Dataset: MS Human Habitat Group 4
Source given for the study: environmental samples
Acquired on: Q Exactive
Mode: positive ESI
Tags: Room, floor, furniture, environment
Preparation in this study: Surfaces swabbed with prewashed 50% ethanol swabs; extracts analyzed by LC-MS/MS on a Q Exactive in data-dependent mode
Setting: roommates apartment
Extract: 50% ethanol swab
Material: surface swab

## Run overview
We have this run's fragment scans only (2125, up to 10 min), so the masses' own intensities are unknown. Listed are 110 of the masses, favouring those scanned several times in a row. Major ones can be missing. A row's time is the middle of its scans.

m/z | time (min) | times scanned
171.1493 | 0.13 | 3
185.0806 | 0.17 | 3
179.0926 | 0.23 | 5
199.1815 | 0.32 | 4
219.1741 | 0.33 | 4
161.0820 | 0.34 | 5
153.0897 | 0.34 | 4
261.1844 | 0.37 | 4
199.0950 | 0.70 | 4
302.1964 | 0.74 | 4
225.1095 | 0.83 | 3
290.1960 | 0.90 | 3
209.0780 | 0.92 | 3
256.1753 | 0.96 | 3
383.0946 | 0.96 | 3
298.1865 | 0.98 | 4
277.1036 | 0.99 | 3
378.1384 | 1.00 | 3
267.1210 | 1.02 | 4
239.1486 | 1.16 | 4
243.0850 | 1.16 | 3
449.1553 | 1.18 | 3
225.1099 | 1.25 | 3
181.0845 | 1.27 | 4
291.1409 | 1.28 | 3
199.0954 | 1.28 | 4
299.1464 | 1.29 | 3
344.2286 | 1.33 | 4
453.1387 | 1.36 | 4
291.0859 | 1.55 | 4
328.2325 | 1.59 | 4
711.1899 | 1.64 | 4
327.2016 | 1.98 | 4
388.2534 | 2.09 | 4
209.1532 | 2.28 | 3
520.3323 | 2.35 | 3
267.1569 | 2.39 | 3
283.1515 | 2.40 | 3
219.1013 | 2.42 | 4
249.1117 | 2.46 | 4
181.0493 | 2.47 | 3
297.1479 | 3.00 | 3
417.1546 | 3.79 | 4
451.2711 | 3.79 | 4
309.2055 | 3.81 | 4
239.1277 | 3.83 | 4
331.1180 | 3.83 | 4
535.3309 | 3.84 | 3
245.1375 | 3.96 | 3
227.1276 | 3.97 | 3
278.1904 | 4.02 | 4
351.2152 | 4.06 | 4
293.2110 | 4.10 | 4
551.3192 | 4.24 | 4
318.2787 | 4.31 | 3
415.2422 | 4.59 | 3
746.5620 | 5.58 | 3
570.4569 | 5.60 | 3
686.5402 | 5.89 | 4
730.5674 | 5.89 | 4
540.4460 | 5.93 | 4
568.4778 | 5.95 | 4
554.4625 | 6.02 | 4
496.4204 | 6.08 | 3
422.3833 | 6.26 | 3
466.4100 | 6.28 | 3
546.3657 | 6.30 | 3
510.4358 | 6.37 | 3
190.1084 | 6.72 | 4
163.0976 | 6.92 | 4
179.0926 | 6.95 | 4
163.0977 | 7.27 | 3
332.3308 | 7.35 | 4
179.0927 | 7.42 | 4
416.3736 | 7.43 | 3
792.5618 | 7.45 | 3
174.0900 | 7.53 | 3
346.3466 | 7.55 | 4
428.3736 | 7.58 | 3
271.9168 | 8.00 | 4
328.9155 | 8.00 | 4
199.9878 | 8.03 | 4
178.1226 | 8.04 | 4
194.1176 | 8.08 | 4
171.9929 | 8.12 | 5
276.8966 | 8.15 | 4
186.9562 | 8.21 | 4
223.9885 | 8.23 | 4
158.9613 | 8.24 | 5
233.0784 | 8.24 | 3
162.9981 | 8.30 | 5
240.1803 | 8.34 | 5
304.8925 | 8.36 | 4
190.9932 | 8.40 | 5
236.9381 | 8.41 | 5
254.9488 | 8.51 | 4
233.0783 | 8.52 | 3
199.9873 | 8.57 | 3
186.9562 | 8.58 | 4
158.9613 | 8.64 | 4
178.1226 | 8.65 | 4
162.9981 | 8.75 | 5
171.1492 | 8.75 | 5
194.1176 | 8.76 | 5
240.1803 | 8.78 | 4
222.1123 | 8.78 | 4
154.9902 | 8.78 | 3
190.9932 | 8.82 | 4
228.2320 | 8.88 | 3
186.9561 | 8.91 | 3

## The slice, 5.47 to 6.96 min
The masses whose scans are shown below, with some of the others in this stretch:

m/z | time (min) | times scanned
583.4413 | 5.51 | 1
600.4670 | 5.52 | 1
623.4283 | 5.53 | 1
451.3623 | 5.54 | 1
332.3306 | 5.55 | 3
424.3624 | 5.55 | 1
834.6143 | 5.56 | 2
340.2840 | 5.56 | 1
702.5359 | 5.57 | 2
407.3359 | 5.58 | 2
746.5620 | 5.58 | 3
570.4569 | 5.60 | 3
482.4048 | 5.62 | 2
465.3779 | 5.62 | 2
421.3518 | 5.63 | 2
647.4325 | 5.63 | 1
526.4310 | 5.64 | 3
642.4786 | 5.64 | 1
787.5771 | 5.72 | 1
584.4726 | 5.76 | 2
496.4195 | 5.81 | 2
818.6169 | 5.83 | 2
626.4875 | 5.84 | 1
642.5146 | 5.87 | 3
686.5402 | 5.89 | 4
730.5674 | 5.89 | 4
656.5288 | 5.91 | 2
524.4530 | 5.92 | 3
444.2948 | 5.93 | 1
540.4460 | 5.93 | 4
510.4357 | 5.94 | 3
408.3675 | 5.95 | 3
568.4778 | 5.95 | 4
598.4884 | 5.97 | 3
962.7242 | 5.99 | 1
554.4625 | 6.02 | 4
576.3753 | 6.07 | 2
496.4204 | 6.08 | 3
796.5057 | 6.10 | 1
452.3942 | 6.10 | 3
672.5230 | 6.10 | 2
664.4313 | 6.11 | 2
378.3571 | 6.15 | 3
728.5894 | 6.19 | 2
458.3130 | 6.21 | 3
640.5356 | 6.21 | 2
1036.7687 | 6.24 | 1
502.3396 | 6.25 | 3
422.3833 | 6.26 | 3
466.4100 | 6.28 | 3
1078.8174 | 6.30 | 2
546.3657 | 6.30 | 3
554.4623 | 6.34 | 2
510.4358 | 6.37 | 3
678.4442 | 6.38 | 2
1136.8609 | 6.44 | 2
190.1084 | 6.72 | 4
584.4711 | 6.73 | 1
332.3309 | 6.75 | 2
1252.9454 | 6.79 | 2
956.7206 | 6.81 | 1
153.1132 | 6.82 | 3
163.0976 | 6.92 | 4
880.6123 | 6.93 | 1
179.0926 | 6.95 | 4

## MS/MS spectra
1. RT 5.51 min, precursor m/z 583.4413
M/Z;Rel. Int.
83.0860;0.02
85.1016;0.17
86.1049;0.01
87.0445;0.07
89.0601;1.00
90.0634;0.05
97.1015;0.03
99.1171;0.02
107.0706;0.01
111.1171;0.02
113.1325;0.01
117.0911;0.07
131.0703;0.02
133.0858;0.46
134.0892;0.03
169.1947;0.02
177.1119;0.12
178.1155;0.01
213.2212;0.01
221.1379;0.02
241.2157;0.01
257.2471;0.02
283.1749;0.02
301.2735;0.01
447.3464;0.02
[M+H]+ of C30H62O10; probably Polidocanol, CCCCCCCCCCCCOCCOCCOCCOCCOCCOCCOCCOCCOCCO or a near isomer. (p = 0.83). Class: Organooxygen compounds.
Annotated peaks: 177.1119 C8H17O4+; 117.0911 C6H13O2+; 89.0601 C4H9O2+; 87.0445 C4H7O2+; 85.1016 C6H13+

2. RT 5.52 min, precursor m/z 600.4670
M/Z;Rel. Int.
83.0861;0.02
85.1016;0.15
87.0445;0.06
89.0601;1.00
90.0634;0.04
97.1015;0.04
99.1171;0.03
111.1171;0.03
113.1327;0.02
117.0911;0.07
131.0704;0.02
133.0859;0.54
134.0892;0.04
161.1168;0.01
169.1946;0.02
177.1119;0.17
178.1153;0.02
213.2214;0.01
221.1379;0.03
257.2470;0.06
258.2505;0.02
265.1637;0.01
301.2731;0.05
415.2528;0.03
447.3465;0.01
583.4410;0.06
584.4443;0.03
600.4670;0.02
Comes out with scan 1, and the two masses fit one molecule, C30H62O10, as [M+H]+ there and [M+NH4]+ here. The ion is then C30H66NO10+.
Structure candidates for C30H62O10 [M+NH4]+, most likely first: CCCCCCCCCCOCC(C)OCC(C)OCCOCCOCCOCCOCCOCCOCCO, p=0.51; Polidocanol, CCCCCCCCCCCCOCCOCCOCCOCCOCCOCCOCCOCCOCCO, p=0.03; something else, p=0.46
Annotated peaks: 600.4670 C30H66NO10+ precursor; 583.4410 C30H63O10+ loss of NH3; 301.2731 C18H37O3+; 257.2470 C16H33O2+; 177.1119 C8H17O4+; 117.0911 C6H13O2+; 89.0601 C4H9O2+; 87.0445 C4H7O2+; 85.1016 C6H13+

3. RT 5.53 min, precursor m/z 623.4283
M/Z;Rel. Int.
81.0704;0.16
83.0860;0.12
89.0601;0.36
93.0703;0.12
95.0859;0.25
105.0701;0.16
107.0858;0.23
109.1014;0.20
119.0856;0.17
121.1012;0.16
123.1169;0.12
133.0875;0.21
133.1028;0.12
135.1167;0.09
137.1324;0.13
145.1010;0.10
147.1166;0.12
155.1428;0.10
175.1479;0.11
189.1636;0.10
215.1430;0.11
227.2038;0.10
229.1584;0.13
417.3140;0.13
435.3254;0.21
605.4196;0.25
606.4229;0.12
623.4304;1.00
Ion formula C39H59O6+; adduct and structure open. (p = 0.97).
Annotated peaks: 623.4304 C39H59O6+ precursor; 605.4196 C39H57O5+ loss of H2O; 435.3254 C30H43O2+; 417.3140 C30H41O+; 229.1584 C16H21O+; 215.1430 C15H19O+; 189.1636 C14H21+; 175.1479 C13H19+; 155.1428 C10H19O+; 147.1166 C11H15+; 145.1010 C11H13+; 137.1324 C10H17+; 135.1167 C10H15+; 123.1169 C9H15+; 121.1012 C9H13+; 119.0856 C9H11+; 109.1014 C8H13+; 107.0858 C8H11+; 105.0701 C8H9+; 95.0859 C7H11+; 93.0703 C7H9+; 83.0860 C6H11+; 81.0704 C6H9+

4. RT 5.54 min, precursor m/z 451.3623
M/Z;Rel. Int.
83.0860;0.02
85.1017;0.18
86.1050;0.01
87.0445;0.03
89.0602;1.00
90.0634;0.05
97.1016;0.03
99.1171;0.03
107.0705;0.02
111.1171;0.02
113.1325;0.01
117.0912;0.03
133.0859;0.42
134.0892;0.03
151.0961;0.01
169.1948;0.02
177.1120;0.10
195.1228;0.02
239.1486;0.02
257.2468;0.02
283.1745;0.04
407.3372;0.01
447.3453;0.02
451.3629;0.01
Ion formula C24H51O7+; adduct and structure open. (p = 1.00). Class: Organooxygen compounds.
Annotated peaks: 451.3629 C24H51O7+ precursor; 283.1745 C12H27O7+; 85.1017 C6H13+

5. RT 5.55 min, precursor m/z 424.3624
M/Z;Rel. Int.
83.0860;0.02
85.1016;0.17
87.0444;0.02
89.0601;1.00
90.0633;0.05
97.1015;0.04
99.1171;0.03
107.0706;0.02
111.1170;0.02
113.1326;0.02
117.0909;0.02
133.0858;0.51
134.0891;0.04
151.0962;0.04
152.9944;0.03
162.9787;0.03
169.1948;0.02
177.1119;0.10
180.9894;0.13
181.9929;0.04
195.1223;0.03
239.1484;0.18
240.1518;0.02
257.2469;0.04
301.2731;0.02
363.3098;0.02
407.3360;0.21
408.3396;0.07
[M+NH4]+ of C22H46O6; probably Laureth-5, CCCCCCCCCCCCOCCOCCOCCOCCOCCO or a near isomer. (p = 0.81). Class: Organooxygen compounds.
Annotated peaks: 407.3360 C22H47O6+ loss of NH3; 239.1484 C10H23O6+; 85.1016 C6H13+

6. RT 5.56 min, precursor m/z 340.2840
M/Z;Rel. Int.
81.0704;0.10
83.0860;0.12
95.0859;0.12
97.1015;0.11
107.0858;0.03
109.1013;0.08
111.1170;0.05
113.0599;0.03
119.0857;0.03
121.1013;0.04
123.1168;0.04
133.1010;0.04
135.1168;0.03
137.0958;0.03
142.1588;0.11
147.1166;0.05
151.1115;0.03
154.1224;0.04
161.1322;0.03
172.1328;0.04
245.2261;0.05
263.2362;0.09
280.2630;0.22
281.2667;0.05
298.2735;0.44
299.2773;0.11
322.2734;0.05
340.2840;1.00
Ion formula C20H38NO3+; adduct and structure open. (p = 1.00).
Annotated peaks: 340.2840 C20H38NO3+ precursor; 322.2734 C20H36NO2+ loss of H2O; 298.2735 C18H36NO2+ loss of C2H2O; 280.2630 C18H34NO+ loss of C2H4O2; 263.2362 C18H31O+ loss of C2H7NO2; 245.2261 C18H29+; 172.1328 C9H18NO2+; 161.1322 C12H17+; 154.1224 C9H16NO+; 151.1115 C10H15O+; 147.1166 C11H15+; 142.1588 C9H20N+; 137.0958 C9H13O+; 135.1168 C10H15+; 123.1168 C9H15+; 121.1013 C9H13+; 119.0857 C9H11+; 113.0599 C6H9O2+; 111.1170 C8H15+; 109.1013 C8H13+; 107.0858 C8H11+; 97.1015 C7H13+; 95.0859 C7H11+; 83.0860 C6H11+; 81.0704 C6H9+

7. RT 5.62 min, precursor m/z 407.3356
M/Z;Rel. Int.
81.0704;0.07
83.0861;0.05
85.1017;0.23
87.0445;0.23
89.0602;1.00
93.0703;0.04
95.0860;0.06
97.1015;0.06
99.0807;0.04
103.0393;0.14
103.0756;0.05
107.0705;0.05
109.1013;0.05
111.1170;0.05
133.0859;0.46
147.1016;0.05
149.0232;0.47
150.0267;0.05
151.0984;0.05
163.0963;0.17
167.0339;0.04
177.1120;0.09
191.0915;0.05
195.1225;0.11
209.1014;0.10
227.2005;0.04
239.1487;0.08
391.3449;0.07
Elutes with scan 5, and together they fit one molecule, C22H46O6, as [M+NH4]+ there and [M+H]+ here. The ion is then C22H47O6+.
Structure candidates for C22H46O6 [M+H]+, most likely first: Laureth-5, CCCCCCCCCCCCOCCOCCOCCOCCOCCO, p=0.10; something else, p=0.90
Annotated peaks: 239.1487 C10H23O6+; 209.1014 C8H17O6+; 195.1225 C8H19O5+; 191.0915 C8H15O5+; 163.0963 C7H15O4+; 147.1016 C7H15O3+; 111.1170 C8H15+; 109.1013 C8H13+; 107.0705 C4H11O3+; 103.0756 C5H11O2+; 103.0393 C4H7O3+; 97.1015 C7H13+; 95.0860 C7H11+; 93.0703 C7H9+; 87.0445 C4H7O2+; 85.1017 C6H13+; 83.0861 C6H11+; 81.0704 C6H9+

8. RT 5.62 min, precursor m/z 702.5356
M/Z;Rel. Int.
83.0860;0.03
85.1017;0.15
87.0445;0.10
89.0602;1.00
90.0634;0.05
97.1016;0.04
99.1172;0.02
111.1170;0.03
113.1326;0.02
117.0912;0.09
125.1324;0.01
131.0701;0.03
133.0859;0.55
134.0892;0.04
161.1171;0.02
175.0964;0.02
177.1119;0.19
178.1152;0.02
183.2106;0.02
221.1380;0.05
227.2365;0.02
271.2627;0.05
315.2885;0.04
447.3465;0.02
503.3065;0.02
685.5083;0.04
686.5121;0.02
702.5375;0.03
C35H76NO12+; most likely C35H72O12 as [M+NH4]+. No structure assigned. (p = 0.92). Class: Organooxygen compounds.
Annotated peaks: 702.5375 C35H76NO12+ precursor; 271.2627 C17H35O2+; 221.1380 C10H21O5+; 177.1119 C8H17O4+; 117.0912 C6H13O2+; 97.1016 C7H13+; 89.0602 C4H9O2+; 87.0445 C4H7O2+; 85.1017 C6H13+

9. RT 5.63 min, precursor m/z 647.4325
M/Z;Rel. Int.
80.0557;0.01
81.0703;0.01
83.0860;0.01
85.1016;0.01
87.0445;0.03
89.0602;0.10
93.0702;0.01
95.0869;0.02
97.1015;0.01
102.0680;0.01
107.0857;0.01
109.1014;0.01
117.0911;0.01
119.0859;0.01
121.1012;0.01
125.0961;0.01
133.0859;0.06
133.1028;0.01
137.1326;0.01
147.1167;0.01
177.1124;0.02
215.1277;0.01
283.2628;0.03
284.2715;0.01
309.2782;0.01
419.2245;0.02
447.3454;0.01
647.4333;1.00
Best ion formula, uncertain: C32H64NaO11+. This ion alone may not settle the call. (p = 0.70).
Annotated peaks: 647.4333 C32H64NaO11+ precursor; 419.2245 C18H36NaO9+; 283.2628 C18H35O2+; 215.1277 C11H19O4+; 177.1124 C8H17O4+; 147.1167 C11H15+; 137.1326 C10H17+; 125.0961 C8H13O+; 121.1012 C9H13+; 119.0859 C9H11+; 117.0911 C6H13O2+; 109.1014 C8H13+; 107.0857 C8H11+; 97.1015 C7H13+; 93.0702 C7H9+; 89.0602 C4H9O2+; 87.0445 C4H7O2+; 85.1016 C6H13+; 83.0860 C6H11+; 81.0703 C6H9+

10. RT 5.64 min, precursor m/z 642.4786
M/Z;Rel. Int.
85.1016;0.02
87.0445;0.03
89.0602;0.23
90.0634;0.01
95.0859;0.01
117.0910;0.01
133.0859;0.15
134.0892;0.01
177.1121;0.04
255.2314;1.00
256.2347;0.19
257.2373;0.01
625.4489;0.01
[M+NH4]+ of C32H64O11; a weak lead is CCCCCCCCCCCCCC(=O)OCCOCCOCCOCCOCCOCCOCCOCCOCCO or something close to it. (p = 0.69). Class: Fatty Acyls.
Annotated peaks: 255.2314 C16H31O2+; 177.1121 C8H17O4+; 89.0602 C4H9O2+

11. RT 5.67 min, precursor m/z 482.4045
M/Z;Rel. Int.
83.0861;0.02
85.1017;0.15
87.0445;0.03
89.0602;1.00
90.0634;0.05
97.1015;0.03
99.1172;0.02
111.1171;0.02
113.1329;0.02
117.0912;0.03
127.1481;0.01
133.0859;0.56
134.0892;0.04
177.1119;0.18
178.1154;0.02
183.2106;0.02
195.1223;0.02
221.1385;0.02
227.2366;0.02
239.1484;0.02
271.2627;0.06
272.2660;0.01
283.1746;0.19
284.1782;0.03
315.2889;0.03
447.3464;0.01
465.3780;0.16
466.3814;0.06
C25H56NO7+; most likely C25H52O7 as [M+NH4]+. No structure assigned. (p = 1.00). Class: Organooxygen compounds.
Annotated peaks: 465.3780 C25H53O7+ loss of NH3; 283.1746 C12H27O7+; 85.1017 C6H13+

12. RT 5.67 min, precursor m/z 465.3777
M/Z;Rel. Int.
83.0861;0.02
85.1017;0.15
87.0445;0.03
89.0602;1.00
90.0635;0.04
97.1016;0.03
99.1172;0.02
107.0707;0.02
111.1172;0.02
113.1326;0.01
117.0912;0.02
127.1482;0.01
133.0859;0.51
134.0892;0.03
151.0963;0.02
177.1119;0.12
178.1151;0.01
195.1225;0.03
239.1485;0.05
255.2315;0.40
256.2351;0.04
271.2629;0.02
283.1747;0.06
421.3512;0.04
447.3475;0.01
Comes out with scan 11, and the two masses fit one molecule, C25H52O7, as [M+NH4]+ there and [M+H]+ here. The ion is then C25H53O7+.
Annotated peaks: 421.3512 C23H49O6+ loss of C2H4O; 283.1747 C12H27O7+; 255.2315 C16H31O2+; 239.1485 C10H23O6+; 85.1017 C6H13+

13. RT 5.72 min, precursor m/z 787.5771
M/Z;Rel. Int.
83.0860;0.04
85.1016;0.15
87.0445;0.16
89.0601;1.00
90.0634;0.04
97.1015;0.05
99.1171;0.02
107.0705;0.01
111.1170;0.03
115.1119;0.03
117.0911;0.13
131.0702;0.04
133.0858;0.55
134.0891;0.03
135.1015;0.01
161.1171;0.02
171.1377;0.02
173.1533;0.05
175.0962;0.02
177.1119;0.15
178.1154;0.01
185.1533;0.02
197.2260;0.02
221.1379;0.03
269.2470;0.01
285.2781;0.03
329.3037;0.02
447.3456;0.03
[M+H]+ of C40H82O14; a weak lead is CCCCCCCCCCCCCCOCCOCCOCCOCCOCCOCCOCCOCCOCCOCCOCCOCCOCCO or something close to it. (p = 0.62). Class: Organooxygen compounds.
Annotated peaks: 177.1119 C8H17O4+; 173.1533 C10H21O2+; 117.0911 C6H13O2+; 97.1015 C7H13+; 89.0601 C4H9O2+; 87.0445 C4H7O2+; 85.1016 C6H13+

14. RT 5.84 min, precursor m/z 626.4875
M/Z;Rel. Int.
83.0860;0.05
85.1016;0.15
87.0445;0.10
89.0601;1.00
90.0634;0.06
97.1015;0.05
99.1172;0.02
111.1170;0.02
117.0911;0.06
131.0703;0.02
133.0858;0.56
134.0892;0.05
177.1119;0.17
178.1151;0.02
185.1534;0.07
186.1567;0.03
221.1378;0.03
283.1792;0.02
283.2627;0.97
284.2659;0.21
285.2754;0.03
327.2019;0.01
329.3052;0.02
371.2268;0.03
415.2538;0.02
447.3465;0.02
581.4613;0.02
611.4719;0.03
Low-mass fragments fit 117.0911 C6H13O2+, 97.1015 C7H13+, 89.0601 C4H9O2+, 87.0445 C4H7O2+, 85.1016 C6H13+.

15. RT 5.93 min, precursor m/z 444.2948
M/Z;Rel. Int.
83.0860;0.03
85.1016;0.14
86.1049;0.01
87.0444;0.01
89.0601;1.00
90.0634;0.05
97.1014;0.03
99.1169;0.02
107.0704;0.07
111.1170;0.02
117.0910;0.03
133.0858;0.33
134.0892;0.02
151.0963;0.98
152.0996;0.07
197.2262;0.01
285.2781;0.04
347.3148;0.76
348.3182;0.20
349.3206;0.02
Low-mass fragments fit 107.0704 C4H11O3+, 89.0601 C4H9O2+, 85.1016 C6H13+.

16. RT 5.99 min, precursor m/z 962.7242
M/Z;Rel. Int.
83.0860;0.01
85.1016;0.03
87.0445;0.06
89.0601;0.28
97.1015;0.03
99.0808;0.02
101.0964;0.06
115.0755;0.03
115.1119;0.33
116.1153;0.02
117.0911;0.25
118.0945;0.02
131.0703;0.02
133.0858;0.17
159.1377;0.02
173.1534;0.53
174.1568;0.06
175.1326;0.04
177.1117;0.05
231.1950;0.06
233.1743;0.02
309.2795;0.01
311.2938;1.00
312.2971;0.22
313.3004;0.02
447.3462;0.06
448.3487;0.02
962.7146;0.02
Low-mass fragments fit 117.0911 C6H13O2+, 115.1119 C7H15O+, 101.0964 C6H13O+, 89.0601 C4H9O2+, 87.0445 C4H7O2+.

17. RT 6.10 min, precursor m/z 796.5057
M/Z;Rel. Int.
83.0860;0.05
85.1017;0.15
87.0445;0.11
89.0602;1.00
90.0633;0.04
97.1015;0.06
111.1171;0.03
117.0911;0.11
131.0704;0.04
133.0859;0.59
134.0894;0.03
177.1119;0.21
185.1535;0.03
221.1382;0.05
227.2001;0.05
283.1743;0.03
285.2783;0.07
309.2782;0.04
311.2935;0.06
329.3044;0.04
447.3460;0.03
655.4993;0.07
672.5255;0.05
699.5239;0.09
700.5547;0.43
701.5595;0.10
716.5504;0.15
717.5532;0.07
[M+NH4]+ of C36H74O15S; a weak lead is CCCCCCCCCCCCCCOCCOCCOCCOCCOCCOCCOCCOCCOCCOCCOCCOS(=O)(=O)O or something close to it. (p = 0.54).
Annotated peaks: 699.5239 C36H75O12+ loss of H3NO3S; 655.4993 C34H71O11+; 329.3044 C20H41O3+; 311.2935 C20H39O2+; 309.2782 C20H37O2+; 285.2783 C18H37O2+; 227.2001 C14H27O2+; 221.1382 C10H21O5+; 177.1119 C8H17O4+; 117.0911 C6H13O2+; 97.1015 C7H13+; 89.0602 C4H9O2+; 87.0445 C4H7O2+; 85.1017 C6H13+; 83.0860 C6H11+

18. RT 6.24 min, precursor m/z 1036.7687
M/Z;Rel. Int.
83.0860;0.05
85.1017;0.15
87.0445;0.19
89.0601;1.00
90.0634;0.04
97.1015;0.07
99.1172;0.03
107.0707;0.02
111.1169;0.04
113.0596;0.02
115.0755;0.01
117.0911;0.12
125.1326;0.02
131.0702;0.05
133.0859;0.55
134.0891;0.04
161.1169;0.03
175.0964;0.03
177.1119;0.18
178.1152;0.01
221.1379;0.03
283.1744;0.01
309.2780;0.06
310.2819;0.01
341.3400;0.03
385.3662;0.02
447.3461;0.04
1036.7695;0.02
C52H110NO18+; most likely C52H106O18 as [M+NH4]+. No structure assigned. (p = 0.84).
Structure candidates for C52H106O18 [M+NH4]+, most likely first: CCCCCCCCCCCCCCCCCCOCCOCCOCCOCCOCCOCCOCCOCCOCCOCCOCCOCCOCCOCCOCCOCCOCCO, p=0.48; something else, p=0.52
Annotated peaks: 1036.7695 C52H110NO18+ precursor; 309.2780 C20H37O2+; 177.1119 C8H17O4+; 131.0702 C6H11O3+; 117.0911 C6H13O2+; 97.1015 C7H13+; 89.0601 C4H9O2+; 87.0445 C4H7O2+; 85.1017 C6H13+; 83.0860 C6H11+

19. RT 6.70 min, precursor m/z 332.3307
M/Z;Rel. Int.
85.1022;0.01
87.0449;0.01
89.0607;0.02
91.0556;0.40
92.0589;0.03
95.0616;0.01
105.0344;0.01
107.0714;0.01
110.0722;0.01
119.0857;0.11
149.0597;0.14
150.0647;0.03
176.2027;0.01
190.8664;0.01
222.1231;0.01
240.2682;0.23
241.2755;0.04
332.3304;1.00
Ion formula C23H42N+; adduct and structure open.

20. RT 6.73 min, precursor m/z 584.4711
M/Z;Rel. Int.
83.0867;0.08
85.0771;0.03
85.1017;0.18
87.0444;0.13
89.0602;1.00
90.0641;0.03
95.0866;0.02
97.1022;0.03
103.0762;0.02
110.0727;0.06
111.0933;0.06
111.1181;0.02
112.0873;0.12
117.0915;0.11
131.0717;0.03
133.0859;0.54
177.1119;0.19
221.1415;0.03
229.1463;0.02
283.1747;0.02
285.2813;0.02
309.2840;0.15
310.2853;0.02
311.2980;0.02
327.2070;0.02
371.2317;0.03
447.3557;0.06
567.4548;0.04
[M+NH4]+ of C30H62O9; a weak lead is CCCCCCCCCCCCCCOCCOCCOCCOCCOCCOCCOCCOCCO or something close to it. (p = 0.63). Class: Organooxygen compounds.
Annotated peaks: 177.1119 C8H17O4+; 117.0915 C6H13O2+; 89.0602 C4H9O2+; 87.0444 C4H7O2+; 85.1017 C6H13+

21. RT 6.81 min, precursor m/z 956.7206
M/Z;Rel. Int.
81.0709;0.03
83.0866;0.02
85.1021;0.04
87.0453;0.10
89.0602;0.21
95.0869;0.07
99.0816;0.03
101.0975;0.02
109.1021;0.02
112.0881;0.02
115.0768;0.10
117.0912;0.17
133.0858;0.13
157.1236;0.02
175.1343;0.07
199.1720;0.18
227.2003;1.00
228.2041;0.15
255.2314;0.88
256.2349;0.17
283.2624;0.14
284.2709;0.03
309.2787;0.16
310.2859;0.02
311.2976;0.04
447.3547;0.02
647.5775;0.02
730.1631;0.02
C50H102NO15+; most likely C50H98O15 as [M+NH4]+. No structure assigned. (p = 0.88). Class: Glycerolipids.
Structure candidates for C50H98O15 [M+NH4]+, most likely first: CCCCCCCCCCCCCC(=O)OCCOCCOCCOCCOCCOCCOCCOCCOCCOCCOCCOCCOC(=O)CCCCCCCCCCC (in silico), p=0.22; something else, p=0.78
Annotated peaks: 309.2787 C20H37O2+; 283.2624 C18H35O2+; 255.2314 C16H31O2+; 227.2003 C14H27O2+; 117.0912 C6H13O2+; 89.0602 C4H9O2+

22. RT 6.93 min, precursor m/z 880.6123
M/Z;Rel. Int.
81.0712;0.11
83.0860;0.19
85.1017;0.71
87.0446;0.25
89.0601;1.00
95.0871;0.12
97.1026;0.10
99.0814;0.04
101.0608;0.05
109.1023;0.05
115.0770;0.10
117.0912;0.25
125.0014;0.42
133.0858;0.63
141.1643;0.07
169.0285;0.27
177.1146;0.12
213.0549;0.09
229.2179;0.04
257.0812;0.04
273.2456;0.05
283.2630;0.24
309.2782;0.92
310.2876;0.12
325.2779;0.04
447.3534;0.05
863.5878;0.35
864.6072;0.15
Losses from the precursor: NH3 to 863.5878. Low-mass fragments fit 141.1643 C10H21+, 117.0912 C6H13O2+, 89.0601 C4H9O2+, 87.0446 C4H7O2+, 85.1017 C6H13+, 83.0860 C6H11+.

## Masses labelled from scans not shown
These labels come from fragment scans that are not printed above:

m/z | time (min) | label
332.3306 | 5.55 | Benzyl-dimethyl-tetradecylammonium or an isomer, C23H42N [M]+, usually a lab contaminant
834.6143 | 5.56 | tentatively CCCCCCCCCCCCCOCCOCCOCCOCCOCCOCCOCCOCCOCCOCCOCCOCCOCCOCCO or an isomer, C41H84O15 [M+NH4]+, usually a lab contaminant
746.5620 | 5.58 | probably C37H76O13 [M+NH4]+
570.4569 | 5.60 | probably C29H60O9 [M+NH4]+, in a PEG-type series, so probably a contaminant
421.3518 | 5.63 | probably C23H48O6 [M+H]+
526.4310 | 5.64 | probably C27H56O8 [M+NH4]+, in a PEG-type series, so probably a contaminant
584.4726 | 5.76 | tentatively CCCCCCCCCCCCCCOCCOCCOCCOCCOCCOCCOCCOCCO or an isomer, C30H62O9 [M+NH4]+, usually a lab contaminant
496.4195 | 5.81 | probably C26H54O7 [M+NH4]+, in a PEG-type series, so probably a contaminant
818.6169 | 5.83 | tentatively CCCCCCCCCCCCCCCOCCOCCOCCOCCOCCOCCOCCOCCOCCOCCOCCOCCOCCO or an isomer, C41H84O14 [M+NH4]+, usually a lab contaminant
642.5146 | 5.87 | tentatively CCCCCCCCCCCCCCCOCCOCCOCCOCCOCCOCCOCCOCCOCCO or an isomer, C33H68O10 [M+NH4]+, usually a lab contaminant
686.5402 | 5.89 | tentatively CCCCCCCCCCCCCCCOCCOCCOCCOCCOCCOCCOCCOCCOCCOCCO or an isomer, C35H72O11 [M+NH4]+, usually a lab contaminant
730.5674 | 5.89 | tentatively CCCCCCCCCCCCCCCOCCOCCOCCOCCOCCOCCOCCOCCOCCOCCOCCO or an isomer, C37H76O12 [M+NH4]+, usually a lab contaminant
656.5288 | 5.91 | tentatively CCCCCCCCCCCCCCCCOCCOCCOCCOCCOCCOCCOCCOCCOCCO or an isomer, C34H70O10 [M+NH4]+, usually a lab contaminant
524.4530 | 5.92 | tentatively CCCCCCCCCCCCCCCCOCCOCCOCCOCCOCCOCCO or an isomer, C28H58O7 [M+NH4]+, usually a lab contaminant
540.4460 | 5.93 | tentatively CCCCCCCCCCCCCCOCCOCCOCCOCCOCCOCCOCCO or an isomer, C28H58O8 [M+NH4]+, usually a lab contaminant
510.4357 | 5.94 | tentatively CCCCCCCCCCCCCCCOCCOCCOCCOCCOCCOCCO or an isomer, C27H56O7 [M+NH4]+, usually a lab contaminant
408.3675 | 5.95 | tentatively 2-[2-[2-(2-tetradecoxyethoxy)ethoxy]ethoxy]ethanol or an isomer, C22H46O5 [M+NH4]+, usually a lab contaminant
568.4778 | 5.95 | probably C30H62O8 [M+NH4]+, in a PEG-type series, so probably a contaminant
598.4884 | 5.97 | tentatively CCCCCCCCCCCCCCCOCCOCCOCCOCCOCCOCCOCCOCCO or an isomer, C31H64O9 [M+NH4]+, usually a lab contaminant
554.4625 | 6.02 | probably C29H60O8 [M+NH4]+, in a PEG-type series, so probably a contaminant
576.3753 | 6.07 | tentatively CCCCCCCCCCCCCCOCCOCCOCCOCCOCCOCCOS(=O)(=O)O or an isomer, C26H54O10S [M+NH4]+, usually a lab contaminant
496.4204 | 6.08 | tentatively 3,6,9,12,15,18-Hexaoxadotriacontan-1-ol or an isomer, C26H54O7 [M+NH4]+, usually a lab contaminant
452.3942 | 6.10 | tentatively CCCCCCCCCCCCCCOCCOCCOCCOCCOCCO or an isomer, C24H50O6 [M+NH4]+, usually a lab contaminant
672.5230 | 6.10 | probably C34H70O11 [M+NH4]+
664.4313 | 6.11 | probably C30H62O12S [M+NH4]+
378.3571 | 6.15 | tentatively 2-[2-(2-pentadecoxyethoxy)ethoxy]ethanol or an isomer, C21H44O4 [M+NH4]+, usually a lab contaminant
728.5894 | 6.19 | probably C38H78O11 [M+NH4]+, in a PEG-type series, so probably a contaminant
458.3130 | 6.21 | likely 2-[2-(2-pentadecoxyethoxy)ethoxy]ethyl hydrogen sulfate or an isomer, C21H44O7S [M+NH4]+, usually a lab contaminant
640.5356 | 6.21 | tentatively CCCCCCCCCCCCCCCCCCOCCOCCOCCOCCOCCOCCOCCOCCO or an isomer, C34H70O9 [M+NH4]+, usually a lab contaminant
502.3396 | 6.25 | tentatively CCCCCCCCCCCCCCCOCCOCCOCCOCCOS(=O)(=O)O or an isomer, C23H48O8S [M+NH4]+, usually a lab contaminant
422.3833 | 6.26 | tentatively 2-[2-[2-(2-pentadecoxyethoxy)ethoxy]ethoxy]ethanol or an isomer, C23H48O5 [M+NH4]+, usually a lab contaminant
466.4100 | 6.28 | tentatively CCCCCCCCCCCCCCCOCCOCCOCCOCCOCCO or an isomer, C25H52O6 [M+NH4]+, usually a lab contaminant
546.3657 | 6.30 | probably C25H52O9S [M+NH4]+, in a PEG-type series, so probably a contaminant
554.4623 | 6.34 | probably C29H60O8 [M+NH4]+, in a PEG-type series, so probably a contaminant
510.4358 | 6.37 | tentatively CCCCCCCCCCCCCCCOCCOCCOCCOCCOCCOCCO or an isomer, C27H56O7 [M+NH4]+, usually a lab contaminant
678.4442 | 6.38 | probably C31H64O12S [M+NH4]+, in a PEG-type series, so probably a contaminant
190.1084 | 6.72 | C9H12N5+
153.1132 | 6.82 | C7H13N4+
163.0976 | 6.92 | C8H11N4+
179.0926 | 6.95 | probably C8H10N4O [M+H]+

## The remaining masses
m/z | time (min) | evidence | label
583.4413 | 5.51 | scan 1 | likely Polidocanol or an isomer, C30H62O10 [M+H]+, usually a lab contaminant
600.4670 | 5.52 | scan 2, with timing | probably [M+NH4]+ of the molecule that gives 583.4413 (likely Polidocanol or an isomer), usually a lab contaminant
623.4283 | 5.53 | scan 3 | C39H59O6+
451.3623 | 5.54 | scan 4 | C24H51O7+, in a PEG-type series, so probably a contaminant
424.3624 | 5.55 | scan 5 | likely Laureth-5 or an isomer, C22H46O6 [M+NH4]+, usually a lab contaminant
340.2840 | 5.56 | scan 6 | C20H38NO3+
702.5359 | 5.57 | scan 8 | probably C35H72O12 [M+NH4]+
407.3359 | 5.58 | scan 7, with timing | probably [M+H]+ of the molecule that gives 424.3624 (likely Laureth-5 or an isomer), usually a lab contaminant
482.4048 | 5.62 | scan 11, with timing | probably [M+NH4]+ of the molecule that gives 465.3779 (C25H52O7)
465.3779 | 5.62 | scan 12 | probably C25H52O7 [M+H]+
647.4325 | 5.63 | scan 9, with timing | probably [M+Na]+ of the molecule that gives 642.4786 (C32H64O11), usually a lab contaminant
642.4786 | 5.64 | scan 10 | tentatively CCCCCCCCCCCCCC(=O)OCCOCCOCCOCCOCCOCCOCCOCCOCCO or an isomer, C32H64O11 [M+NH4]+, usually a lab contaminant
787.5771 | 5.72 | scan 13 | tentatively CCCCCCCCCCCCCCOCCOCCOCCOCCOCCOCCOCCOCCOCCOCCOCCOCCOCCO or an isomer, C40H82O14 [M+H]+, usually a lab contaminant
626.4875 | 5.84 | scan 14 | unlabelled
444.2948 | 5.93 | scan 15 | unlabelled
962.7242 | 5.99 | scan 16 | unlabelled
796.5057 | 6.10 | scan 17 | tentatively CCCCCCCCCCCCCCOCCOCCOCCOCCOCCOCCOCCOCCOCCOCCOCCOS(=O)(=O)O or an isomer, C36H74O15S [M+NH4]+, usually a lab contaminant
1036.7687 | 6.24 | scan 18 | probably C52H106O18 [M+NH4]+, in a PEG-type series, so probably a contaminant
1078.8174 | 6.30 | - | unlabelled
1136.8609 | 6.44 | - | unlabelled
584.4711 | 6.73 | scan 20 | tentatively CCCCCCCCCCCCCCOCCOCCOCCOCCOCCOCCOCCOCCO or an isomer, C30H62O9 [M+NH4]+, usually a lab contaminant
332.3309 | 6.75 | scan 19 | probably C23H42N+
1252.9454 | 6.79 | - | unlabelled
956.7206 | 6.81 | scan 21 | probably C50H98O15 [M+NH4]+
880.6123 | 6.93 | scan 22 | unlabelled

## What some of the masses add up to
- At 5.51 min, 2 masses probably come from one molecule, likely Polidocanol or an isomer (C30H62O10), usually a lab contaminant: 583.4413 [M+H]+ and 600.4670 [M+NH4]+.
- At 5.55 min, 2 masses probably come from one molecule, likely Laureth-5 or an isomer (C22H46O6), usually a lab contaminant: 424.3624 [M+NH4]+ and 407.3359 [M+H]+.
- At 5.62 min, 2 masses probably come from one molecule, C25H52O7: 465.3779 [M+H]+ and 482.4048 [M+NH4]+.
- At 5.64 min, 2 masses probably come from one molecule, tentatively CCCCCCCCCCCCCC(=O)OCCOCCOCCOCCOCCOCCOCCOCCOCCO or an isomer (C32H64O11), usually a lab contaminant: 642.4786 [M+NH4]+ and 647.4325 [M+Na]+.